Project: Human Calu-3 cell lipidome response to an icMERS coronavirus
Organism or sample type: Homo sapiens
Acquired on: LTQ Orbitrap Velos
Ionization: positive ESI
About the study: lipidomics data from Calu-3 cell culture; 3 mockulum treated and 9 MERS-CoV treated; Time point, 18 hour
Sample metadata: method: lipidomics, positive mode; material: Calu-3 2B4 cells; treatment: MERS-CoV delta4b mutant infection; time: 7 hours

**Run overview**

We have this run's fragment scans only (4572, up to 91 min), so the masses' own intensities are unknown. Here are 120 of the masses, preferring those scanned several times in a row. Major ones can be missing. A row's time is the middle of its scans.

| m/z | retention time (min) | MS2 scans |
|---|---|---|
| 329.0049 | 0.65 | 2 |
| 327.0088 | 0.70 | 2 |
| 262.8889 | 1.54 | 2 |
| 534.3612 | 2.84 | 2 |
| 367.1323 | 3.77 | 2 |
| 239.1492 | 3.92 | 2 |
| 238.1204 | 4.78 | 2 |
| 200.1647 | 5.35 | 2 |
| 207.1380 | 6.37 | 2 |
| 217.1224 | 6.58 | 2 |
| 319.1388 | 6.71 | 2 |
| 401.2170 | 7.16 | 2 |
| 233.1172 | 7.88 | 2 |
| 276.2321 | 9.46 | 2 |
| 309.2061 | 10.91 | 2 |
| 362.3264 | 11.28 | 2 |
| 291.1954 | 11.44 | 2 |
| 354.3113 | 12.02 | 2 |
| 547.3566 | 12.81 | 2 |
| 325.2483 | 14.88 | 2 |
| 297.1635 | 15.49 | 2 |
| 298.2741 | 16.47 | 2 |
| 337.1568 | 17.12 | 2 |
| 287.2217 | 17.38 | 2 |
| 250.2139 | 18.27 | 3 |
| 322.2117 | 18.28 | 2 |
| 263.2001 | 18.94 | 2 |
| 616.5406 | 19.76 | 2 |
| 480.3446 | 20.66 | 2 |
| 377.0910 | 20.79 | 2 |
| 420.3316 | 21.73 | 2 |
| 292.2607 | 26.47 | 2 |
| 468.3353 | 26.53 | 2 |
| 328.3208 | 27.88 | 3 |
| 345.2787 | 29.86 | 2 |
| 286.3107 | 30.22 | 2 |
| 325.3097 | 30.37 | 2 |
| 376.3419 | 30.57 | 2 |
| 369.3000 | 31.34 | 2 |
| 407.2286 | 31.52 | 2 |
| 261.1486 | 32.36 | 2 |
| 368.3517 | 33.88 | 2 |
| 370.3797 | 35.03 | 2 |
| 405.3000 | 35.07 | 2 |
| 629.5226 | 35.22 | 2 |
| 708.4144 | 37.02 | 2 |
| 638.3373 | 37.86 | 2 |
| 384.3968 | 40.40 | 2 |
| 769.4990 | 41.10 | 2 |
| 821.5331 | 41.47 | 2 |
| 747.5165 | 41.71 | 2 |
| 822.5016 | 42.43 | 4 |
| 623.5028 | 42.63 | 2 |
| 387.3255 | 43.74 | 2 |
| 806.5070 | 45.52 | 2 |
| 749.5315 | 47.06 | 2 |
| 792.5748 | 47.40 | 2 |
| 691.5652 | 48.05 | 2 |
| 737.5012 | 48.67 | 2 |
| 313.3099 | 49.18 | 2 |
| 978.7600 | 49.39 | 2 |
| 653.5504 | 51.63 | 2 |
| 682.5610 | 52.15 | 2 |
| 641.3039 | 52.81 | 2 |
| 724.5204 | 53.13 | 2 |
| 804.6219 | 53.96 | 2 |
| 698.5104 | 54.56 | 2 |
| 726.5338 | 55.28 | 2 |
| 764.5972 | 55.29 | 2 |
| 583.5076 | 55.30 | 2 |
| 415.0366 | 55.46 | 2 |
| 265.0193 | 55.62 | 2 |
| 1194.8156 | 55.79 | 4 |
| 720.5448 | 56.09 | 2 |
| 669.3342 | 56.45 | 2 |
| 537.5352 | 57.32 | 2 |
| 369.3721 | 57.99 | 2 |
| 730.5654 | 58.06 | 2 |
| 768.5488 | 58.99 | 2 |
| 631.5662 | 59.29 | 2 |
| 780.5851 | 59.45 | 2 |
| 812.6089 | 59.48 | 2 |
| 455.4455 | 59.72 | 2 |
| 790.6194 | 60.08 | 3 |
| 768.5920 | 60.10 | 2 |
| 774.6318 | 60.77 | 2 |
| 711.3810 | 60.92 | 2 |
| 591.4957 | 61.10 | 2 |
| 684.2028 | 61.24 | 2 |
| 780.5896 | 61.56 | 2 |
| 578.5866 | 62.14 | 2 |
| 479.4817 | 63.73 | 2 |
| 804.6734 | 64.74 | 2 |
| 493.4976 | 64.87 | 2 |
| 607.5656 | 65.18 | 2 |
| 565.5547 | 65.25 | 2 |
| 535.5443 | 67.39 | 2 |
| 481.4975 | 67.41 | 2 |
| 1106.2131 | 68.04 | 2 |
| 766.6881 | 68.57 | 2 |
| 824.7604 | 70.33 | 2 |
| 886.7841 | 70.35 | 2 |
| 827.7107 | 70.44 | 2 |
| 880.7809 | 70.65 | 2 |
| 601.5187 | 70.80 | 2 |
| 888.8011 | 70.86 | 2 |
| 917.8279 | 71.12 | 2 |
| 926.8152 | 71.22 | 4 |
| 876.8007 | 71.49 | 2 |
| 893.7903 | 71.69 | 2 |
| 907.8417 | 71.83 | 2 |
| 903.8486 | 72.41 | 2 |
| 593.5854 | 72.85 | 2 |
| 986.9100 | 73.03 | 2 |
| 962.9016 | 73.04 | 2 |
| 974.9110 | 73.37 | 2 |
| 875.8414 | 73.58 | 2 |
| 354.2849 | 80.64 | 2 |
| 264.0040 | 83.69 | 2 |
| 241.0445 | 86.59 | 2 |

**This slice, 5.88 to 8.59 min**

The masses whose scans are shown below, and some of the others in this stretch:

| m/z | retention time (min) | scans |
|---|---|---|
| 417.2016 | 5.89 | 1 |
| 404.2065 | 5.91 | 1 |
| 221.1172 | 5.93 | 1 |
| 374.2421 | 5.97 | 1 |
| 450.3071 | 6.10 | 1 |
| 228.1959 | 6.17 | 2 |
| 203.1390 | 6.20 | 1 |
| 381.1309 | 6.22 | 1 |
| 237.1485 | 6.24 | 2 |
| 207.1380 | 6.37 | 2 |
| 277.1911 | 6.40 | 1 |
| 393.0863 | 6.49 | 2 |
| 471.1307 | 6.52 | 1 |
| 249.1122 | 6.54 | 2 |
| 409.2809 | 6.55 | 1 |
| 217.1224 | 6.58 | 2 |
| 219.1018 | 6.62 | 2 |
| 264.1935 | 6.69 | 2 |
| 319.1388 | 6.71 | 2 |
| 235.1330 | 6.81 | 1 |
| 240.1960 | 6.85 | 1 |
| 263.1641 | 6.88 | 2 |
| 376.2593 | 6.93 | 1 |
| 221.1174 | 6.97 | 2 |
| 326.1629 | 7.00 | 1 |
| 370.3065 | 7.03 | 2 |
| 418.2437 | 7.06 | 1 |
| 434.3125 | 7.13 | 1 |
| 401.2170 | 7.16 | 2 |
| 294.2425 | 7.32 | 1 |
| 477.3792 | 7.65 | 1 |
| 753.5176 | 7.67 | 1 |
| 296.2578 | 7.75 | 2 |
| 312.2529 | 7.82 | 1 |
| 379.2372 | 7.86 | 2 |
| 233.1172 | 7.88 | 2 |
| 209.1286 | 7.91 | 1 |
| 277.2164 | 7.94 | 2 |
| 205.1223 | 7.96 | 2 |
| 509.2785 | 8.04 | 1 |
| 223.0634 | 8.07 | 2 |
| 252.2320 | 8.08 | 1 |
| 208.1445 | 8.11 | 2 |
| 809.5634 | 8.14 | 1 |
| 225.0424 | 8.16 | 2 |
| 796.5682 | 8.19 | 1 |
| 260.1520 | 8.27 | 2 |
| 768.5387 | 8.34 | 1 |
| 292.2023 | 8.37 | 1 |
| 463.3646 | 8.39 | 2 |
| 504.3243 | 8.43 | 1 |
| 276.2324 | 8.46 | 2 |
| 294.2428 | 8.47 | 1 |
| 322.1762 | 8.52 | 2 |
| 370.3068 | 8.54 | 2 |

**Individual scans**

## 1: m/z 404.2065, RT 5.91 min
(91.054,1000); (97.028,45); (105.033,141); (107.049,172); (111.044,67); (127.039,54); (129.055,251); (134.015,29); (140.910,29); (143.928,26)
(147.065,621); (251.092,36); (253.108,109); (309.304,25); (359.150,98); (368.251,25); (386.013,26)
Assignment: The ion is C22H30NO6+. Estimated probability 0.94.
Peak formulas, by exact mass: 359.150: C20H23O6+; 147.065: C6H11O4+; 129.055: C6H9O3+; 127.039: C6H7O3+; 111.044: C6H7O2+; 107.049: C7H7O+; 105.033: C7H5O+; 97.028: C5H5O2+; 91.054: C7H7+

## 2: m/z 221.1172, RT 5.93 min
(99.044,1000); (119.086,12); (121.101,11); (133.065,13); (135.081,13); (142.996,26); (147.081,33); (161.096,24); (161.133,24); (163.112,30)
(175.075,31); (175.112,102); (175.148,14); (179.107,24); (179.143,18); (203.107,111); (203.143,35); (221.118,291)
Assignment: The ion is C13H17O3+. Estimated probability 1.00.
Peak formulas, by exact mass: 221.118: C13H17O3+ precursor; 203.107: C13H15O2+; 175.112: C12H15O+; 99.044: C5H7O2+

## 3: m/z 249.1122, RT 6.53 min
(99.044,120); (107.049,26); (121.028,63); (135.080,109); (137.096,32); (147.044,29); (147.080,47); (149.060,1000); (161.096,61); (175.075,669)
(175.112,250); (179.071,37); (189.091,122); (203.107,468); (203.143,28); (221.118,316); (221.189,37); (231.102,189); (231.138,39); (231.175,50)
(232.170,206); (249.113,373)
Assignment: The ion is C14H17O4+. Estimated probability 1.00.
Peak formulas, by exact mass: 249.113: C14H17O4+ precursor; 231.102: C14H15O3+; 221.118: C13H17O3+; 203.107: C13H15O2+; 189.091: C12H13O2+; 175.112: C12H15O+; 175.075: C11H11O2+; 161.096: C11H13O+; 149.060: C9H9O2+; 147.080: C10H11O+; 135.080: C9H11O+; 121.028: C7H5O2+; 99.044: C5H7O2+

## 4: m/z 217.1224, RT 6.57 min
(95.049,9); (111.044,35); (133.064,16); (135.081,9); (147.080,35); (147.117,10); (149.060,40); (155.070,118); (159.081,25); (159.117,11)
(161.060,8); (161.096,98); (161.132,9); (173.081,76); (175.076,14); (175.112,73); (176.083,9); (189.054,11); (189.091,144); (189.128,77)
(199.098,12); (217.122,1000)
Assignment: The ion is C14H17O2+. Estimated probability 0.98.
Peak formulas, by exact mass: 217.122: C14H17O2+ precursor; 189.128: C13H17O+; 189.091: C12H13O2+; 175.112: C12H15O+; 175.076: C11H11O2+; 161.132: C12H17+; 161.096: C11H13O+; 161.060: C10H9O2+; 159.117: C12H15+; 159.081: C11H11O+; 149.060: C9H9O2+; 147.117: C11H15+; 147.080: C10H11O+; 135.081: C9H11O+; 133.064: C9H9O+; 111.044: C6H7O2+; 95.049: C6H7O+

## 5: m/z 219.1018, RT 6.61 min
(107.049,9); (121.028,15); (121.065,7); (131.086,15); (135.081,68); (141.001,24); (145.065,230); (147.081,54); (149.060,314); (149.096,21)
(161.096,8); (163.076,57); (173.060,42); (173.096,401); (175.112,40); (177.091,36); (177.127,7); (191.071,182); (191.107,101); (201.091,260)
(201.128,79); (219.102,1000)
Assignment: The ion is C13H15O3+. Estimated probability 1.00.
Peak formulas, by exact mass: 219.102: C13H15O3+ precursor; 201.091: C13H13O2+; 191.107: C12H15O2+; 191.071: C11H11O3+; 177.091: C11H13O2+; 175.112: C12H15O+; 173.096: C12H13O+; 173.060: C11H9O2+; 163.076: C10H11O2+; 149.096: C10H13O+; 149.060: C9H9O2+; 147.081: C10H11O+; 145.065: C10H9O+; 135.081: C9H11O+

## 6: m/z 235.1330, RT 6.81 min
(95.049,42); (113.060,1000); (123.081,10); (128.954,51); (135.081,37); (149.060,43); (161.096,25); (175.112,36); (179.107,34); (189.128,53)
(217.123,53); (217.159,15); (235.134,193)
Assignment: The ion is C14H19O3+. Estimated probability 0.99.
Peak formulas, by exact mass: 235.134: C14H19O3+ precursor; 217.123: C14H17O2+; 189.128: C13H17O+; 149.060: C9H9O2+; 113.060: C6H9O2+; 95.049: C6H7O+

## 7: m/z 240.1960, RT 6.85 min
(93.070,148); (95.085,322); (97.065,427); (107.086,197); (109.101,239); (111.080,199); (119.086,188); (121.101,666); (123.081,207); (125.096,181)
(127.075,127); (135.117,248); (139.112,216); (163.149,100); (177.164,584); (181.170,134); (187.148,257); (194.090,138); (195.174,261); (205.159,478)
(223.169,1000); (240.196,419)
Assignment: The ion is C14H26NO2+. Estimated probability 0.99.
Peak formulas, by exact mass: 240.196: C14H26NO2+ precursor; 223.169: C14H23O2+; 205.159: C14H21O+; 195.174: C13H23O+; 187.148: C14H19+; 177.164: C13H21+; 163.149: C12H19+; 139.112: C9H15O+; 135.117: C10H15+; 127.075: C7H11O2+; 125.096: C8H13O+; 123.081: C8H11O+; 121.101: C9H13+; 119.086: C9H11+; 111.080: C7H11O+; 109.101: C8H13+; 107.086: C8H11+; 97.065: C6H9O+; 95.085: C7H11+; 93.070: C7H9+

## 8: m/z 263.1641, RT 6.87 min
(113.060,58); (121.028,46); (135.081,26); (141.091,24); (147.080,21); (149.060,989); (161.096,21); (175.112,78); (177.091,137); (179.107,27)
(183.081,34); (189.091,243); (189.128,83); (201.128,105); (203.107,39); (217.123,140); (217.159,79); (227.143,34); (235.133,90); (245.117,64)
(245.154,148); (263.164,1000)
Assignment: Likely formula C16H22O3 ([M+H]+, ion C16H23O3+). Estimated probability 0.88.
Peak formulas, by exact mass: 263.164: C16H23O3+ precursor; 245.154: C16H21O2+; 235.133: C14H19O3+; 217.159: C15H21O+; 217.123: C14H17O2+; 201.128: C14H17O+; 189.128: C13H17O+; 189.091: C12H13O2+; 177.091: C11H13O2+; 175.112: C12H15O+; 149.060: C9H9O2+; 121.028: C7H5O2+; 113.060: C6H9O2+

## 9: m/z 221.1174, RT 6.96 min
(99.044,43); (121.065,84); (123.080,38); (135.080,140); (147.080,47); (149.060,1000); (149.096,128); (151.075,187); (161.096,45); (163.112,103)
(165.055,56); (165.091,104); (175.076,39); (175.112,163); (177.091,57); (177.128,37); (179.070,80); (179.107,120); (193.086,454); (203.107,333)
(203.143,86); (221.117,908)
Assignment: The ion is C13H17O3+. Estimated probability 1.00.
Peak formulas, by exact mass: 221.117: C13H17O3+ precursor; 203.107: C13H15O2+; 193.086: C11H13O3+; 179.107: C11H15O2+; 179.070: C10H11O3+; 177.091: C11H13O2+; 175.112: C12H15O+; 165.091: C10H13O2+; 165.055: C9H9O3+; 163.112: C11H15O+; 161.096: C11H13O+; 151.075: C9H11O2+; 149.096: C10H13O+; 149.060: C9H9O2+; 147.080: C10H11O+; 135.080: C9H11O+; 121.065: C8H9O+; 99.044: C5H7O2+

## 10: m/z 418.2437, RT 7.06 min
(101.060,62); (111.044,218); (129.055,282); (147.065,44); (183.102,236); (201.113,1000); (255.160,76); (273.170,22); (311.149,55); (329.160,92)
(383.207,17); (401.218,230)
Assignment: Formula C20H32O8, ion [M+NH4]+. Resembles (AA-BD)2 cylic (O=C1CCCCC(=O)OCCCCOC(=O)CCCCC(=O)OCCCCO1) but not peak for peak; possibly an isomer.
Peak formulas, by exact mass: 401.218: C20H33O8+; 255.160: C14H23O4+; 201.113: C10H17O4+; 183.102: C10H15O3+; 147.065: C6H11O4+; 129.055: C6H9O3+; 111.044: C6H7O2+; 101.060: C5H9O2+

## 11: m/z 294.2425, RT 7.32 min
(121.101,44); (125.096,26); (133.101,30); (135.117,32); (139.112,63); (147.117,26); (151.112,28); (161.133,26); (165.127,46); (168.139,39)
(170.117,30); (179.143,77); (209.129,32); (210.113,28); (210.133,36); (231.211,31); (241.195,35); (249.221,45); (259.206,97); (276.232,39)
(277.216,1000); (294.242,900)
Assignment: The ion is C18H32NO2+. Estimated probability 1.00.
Peak formulas, by exact mass: 294.242: C18H32NO2+ precursor; 277.216: C18H29O2+; 259.206: C18H27O+; 249.221: C17H29O+; 179.143: C12H19O+; 165.127: C11H17O+; 139.112: C9H15O+; 121.101: C9H13+

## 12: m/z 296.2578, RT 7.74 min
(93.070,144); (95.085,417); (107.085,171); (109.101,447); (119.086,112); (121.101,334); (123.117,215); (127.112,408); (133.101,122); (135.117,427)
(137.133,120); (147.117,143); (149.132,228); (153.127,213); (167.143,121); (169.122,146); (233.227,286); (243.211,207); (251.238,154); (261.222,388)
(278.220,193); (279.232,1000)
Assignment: The ion is C18H34NO2+. Estimated probability 0.99.
Peak formulas, by exact mass: 279.232: C18H31O2+; 261.222: C18H29O+; 251.238: C17H31O+; 243.211: C18H27+; 233.227: C17H29+; 169.122: C10H17O2+; 167.143: C11H19O+; 153.127: C10H17O+; 149.132: C11H17+; 147.117: C11H15+; 137.133: C10H17+; 135.117: C10H15+; 133.101: C10H13+; 127.112: C8H15O+; 123.117: C9H15+; 121.101: C9H13+; 119.086: C9H11+; 109.101: C8H13+; 107.085: C8H11+; 95.085: C7H11+; 93.070: C7H9+

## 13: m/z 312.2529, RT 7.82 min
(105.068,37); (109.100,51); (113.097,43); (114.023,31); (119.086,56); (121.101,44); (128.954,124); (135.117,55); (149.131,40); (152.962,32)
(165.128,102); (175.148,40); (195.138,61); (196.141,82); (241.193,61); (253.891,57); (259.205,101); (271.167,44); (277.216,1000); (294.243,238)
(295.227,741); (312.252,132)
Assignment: The ion is C18H34NO3+. Estimated probability 1.00.
Peak formulas, by exact mass: 312.252: C18H34NO3+ precursor; 295.227: C18H31O3+; 294.243: C18H32NO2+; 277.216: C18H29O2+; 259.205: C18H27O+; 195.138: C12H19O2+; 165.128: C11H17O+; 135.117: C10H15+; 121.101: C9H13+; 119.086: C9H11+; 113.097: C7H13O+; 109.100: C8H13+

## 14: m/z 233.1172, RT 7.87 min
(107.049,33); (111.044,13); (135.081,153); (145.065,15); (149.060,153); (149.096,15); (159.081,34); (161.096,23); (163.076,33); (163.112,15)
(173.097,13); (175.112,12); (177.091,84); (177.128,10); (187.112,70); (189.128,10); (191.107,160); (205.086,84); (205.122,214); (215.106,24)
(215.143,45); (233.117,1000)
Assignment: The ion is C14H17O3+. Estimated probability 0.99.
Peak formulas, by exact mass: 233.117: C14H17O3+ precursor; 215.106: C14H15O2+; 205.122: C13H17O2+; 205.086: C12H13O3+; 191.107: C12H15O2+; 189.128: C13H17O+; 187.112: C13H15O+; 177.128: C12H17O+; 177.091: C11H13O2+; 175.112: C12H15O+; 173.097: C12H13O+; 163.112: C11H15O+; 163.076: C10H11O2+; 161.096: C11H13O+; 159.081: C11H11O+; 149.096: C10H13O+; 149.060: C9H9O2+; 145.065: C10H9O+; 135.081: C9H11O+; 111.044: C6H7O2+; 107.049: C7H7O+

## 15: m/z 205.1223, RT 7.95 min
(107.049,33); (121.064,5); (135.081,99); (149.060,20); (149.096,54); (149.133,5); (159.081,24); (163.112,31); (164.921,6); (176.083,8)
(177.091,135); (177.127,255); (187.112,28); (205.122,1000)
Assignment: The ion is C13H17O2+. Estimated probability 0.99.
Peak formulas, by exact mass: 205.122: C13H17O2+ precursor; 187.112: C13H15O+; 177.127: C12H17O+; 177.091: C11H13O2+; 163.112: C11H15O+; 159.081: C11H11O+; 149.096: C10H13O+; 149.060: C9H9O2+; 135.081: C9H11O+; 107.049: C7H7O+

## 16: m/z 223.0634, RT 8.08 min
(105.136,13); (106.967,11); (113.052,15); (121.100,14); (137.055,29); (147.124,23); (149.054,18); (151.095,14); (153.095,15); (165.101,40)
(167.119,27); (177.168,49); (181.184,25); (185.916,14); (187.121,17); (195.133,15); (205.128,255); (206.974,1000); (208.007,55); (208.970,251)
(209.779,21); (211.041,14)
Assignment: Reads as siloxane background ion. A better scan would help confirm this. Estimated probability 0.93.

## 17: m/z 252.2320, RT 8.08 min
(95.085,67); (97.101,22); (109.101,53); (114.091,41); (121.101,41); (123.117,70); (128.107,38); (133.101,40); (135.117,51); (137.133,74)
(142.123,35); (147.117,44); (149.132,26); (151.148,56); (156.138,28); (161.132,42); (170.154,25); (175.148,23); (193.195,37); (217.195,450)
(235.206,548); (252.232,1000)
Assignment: The ion is C16H30NO+. Estimated probability 0.98. Class: Fatty Acyls.
Peak formulas, by exact mass: 252.232: C16H30NO+ precursor; 235.206: C16H27O+; 217.195: C16H25+; 193.195: C14H25+; 175.148: C13H19+; 170.154: C10H20NO+; 156.138: C9H18NO+; 151.148: C11H19+; 149.132: C11H17+; 142.123: C8H16NO+; 137.133: C10H17+; 135.117: C10H15+; 133.101: C10H13+; 128.107: C7H14NO+; 123.117: C9H15+; 121.101: C9H13+; 114.091: C6H12NO+; 109.101: C8H13+; 97.101: C7H13+; 95.085: C7H11+

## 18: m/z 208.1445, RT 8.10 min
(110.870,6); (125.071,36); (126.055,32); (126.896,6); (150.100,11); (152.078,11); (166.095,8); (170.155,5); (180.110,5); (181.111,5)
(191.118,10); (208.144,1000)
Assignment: The ion is C11H18N3O+. A better scan would help confirm this.

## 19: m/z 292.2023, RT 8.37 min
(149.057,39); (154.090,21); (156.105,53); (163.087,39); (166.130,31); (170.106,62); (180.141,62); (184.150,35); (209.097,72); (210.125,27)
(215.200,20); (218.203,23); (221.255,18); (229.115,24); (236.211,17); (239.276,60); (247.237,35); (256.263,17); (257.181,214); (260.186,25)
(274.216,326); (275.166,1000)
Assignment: The ion is C16H26N3O2+. A better scan would help confirm this. Some main peaks are unassigned, so the spectrum may be mixed.

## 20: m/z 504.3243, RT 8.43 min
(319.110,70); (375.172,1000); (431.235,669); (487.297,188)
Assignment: Ion formula probably C29H47NO4P+. Estimated probability 0.59.
Candidates for C29H43O4P [M+NH4]+, with the chance of each: CC(C)(C)c1cc2c(c(C(C)(C)C)c1)OP(=O)(O)Oc1c(cc(C(C)(C)C)cc1C(C)(C)C)C2, p=47%; not listed, p=53%
Peak formulas, by exact mass: 487.297: C29H44O4P+; 431.235: C25H36O4P+; 375.172: C21H28O4P+; 319.110: C17H20O4P+

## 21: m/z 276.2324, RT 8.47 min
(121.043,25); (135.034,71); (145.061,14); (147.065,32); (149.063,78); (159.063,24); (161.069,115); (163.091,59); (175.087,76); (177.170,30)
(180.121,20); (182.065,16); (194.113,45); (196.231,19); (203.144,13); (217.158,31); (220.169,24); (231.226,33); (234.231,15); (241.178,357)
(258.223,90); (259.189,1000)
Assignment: The ion is C18H30NO+. A better scan would help confirm this. Some main peaks are unassigned, so the spectrum may be mixed.

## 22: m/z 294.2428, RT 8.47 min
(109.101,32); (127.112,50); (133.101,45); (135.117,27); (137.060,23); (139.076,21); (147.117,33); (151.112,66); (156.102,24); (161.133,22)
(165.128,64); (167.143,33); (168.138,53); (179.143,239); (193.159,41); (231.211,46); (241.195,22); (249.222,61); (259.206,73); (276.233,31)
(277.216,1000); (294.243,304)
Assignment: The ion is C18H32NO2+. Estimated probability 1.00.
Peak formulas, by exact mass: 294.243: C18H32NO2+ precursor; 277.216: C18H29O2+; 259.206: C18H27O+; 249.222: C17H29O+; 231.211: C17H27+; 193.159: C13H21O+; 179.143: C12H19O+; 168.138: C10H18NO+; 165.128: C11H17O+; 151.112: C10H15O+; 133.101: C10H13+; 127.112: C8H15O+

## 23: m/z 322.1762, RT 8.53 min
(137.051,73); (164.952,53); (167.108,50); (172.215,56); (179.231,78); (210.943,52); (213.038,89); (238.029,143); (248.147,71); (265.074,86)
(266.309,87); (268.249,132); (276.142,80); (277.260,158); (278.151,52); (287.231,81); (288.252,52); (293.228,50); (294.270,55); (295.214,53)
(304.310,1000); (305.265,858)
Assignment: Ion formula probably C16H24N3O4+. A better scan would help confirm this. Some main peaks are unassigned, so the spectrum may be mixed.

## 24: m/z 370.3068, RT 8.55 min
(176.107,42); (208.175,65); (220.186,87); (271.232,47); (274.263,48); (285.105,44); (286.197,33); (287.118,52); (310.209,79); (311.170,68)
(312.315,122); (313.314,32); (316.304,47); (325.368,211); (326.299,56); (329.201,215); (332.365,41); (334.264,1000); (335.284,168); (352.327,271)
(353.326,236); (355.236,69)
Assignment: Ion formula probably C20H40N3O3+. A better scan would help confirm this.

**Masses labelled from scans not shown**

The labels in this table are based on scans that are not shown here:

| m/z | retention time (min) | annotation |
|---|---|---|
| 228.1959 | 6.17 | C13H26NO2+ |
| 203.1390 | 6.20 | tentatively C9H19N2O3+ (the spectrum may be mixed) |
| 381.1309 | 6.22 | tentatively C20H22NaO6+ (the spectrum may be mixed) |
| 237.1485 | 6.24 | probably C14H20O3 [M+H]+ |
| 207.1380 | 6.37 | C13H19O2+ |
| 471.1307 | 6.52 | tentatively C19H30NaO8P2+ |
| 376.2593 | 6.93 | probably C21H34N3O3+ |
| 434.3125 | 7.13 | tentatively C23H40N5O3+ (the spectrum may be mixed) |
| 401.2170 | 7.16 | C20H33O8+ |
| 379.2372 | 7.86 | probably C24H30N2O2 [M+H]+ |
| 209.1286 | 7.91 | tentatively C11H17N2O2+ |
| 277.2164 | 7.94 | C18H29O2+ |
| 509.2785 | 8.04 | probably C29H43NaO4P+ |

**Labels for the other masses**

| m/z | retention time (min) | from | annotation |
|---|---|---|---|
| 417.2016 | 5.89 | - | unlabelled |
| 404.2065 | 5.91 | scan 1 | C22H30NO6+ |
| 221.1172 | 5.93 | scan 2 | C13H17O3+ |
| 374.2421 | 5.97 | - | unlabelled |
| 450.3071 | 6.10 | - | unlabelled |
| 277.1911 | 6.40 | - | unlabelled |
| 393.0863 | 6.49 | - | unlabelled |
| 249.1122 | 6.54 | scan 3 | C14H17O4+ |
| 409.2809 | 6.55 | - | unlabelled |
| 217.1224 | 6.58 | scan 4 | C14H17O2+ |
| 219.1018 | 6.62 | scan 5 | C13H15O3+ |
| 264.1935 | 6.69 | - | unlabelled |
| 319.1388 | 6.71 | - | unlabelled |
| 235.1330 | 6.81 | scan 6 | C14H19O3+ |
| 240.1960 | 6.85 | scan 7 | C14H26NO2+ |
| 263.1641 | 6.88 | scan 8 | probably C16H22O3 [M+H]+ |
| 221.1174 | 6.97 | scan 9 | C13H17O3+ |
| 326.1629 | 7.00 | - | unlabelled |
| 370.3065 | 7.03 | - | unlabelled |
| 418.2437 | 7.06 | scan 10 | tentatively (AA-BD)2 cylic or an isomer, C20H32O8 [M+NH4]+, usually a lab contaminant |
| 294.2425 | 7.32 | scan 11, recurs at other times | C18H32NO2+ (perhaps background, or a peak's tail) |
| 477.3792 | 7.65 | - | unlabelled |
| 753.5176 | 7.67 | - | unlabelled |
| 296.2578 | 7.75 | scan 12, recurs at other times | C18H34NO2+ (perhaps background, or a peak's tail) |
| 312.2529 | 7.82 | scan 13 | C18H34NO3+ |
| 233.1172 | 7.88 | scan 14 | C14H17O3+ |
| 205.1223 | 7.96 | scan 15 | C13H17O2+ |
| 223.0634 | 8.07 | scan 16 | probably a siloxane background ion |
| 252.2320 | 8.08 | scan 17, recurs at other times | C16H30NO+ (perhaps background, or a peak's tail) |
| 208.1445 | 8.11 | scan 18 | probably C11H18N3O+ |
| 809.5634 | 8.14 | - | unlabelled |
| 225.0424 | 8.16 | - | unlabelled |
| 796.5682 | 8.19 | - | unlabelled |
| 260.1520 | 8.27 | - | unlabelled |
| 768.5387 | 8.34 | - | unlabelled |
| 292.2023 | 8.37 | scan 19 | probably C16H26N3O2+ (the spectrum may be mixed) |
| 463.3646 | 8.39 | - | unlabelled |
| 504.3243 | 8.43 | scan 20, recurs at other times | tentatively C29H47NO4P+ (perhaps background, or a peak's tail) |
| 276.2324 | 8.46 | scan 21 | probably C18H30NO+ (the spectrum may be mixed) |
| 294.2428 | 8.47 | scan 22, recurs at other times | C18H32NO2+ (perhaps background, or a peak's tail) |
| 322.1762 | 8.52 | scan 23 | tentatively C16H24N3O4+ (the spectrum may be mixed) |
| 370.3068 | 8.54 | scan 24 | tentatively C20H40N3O3+ |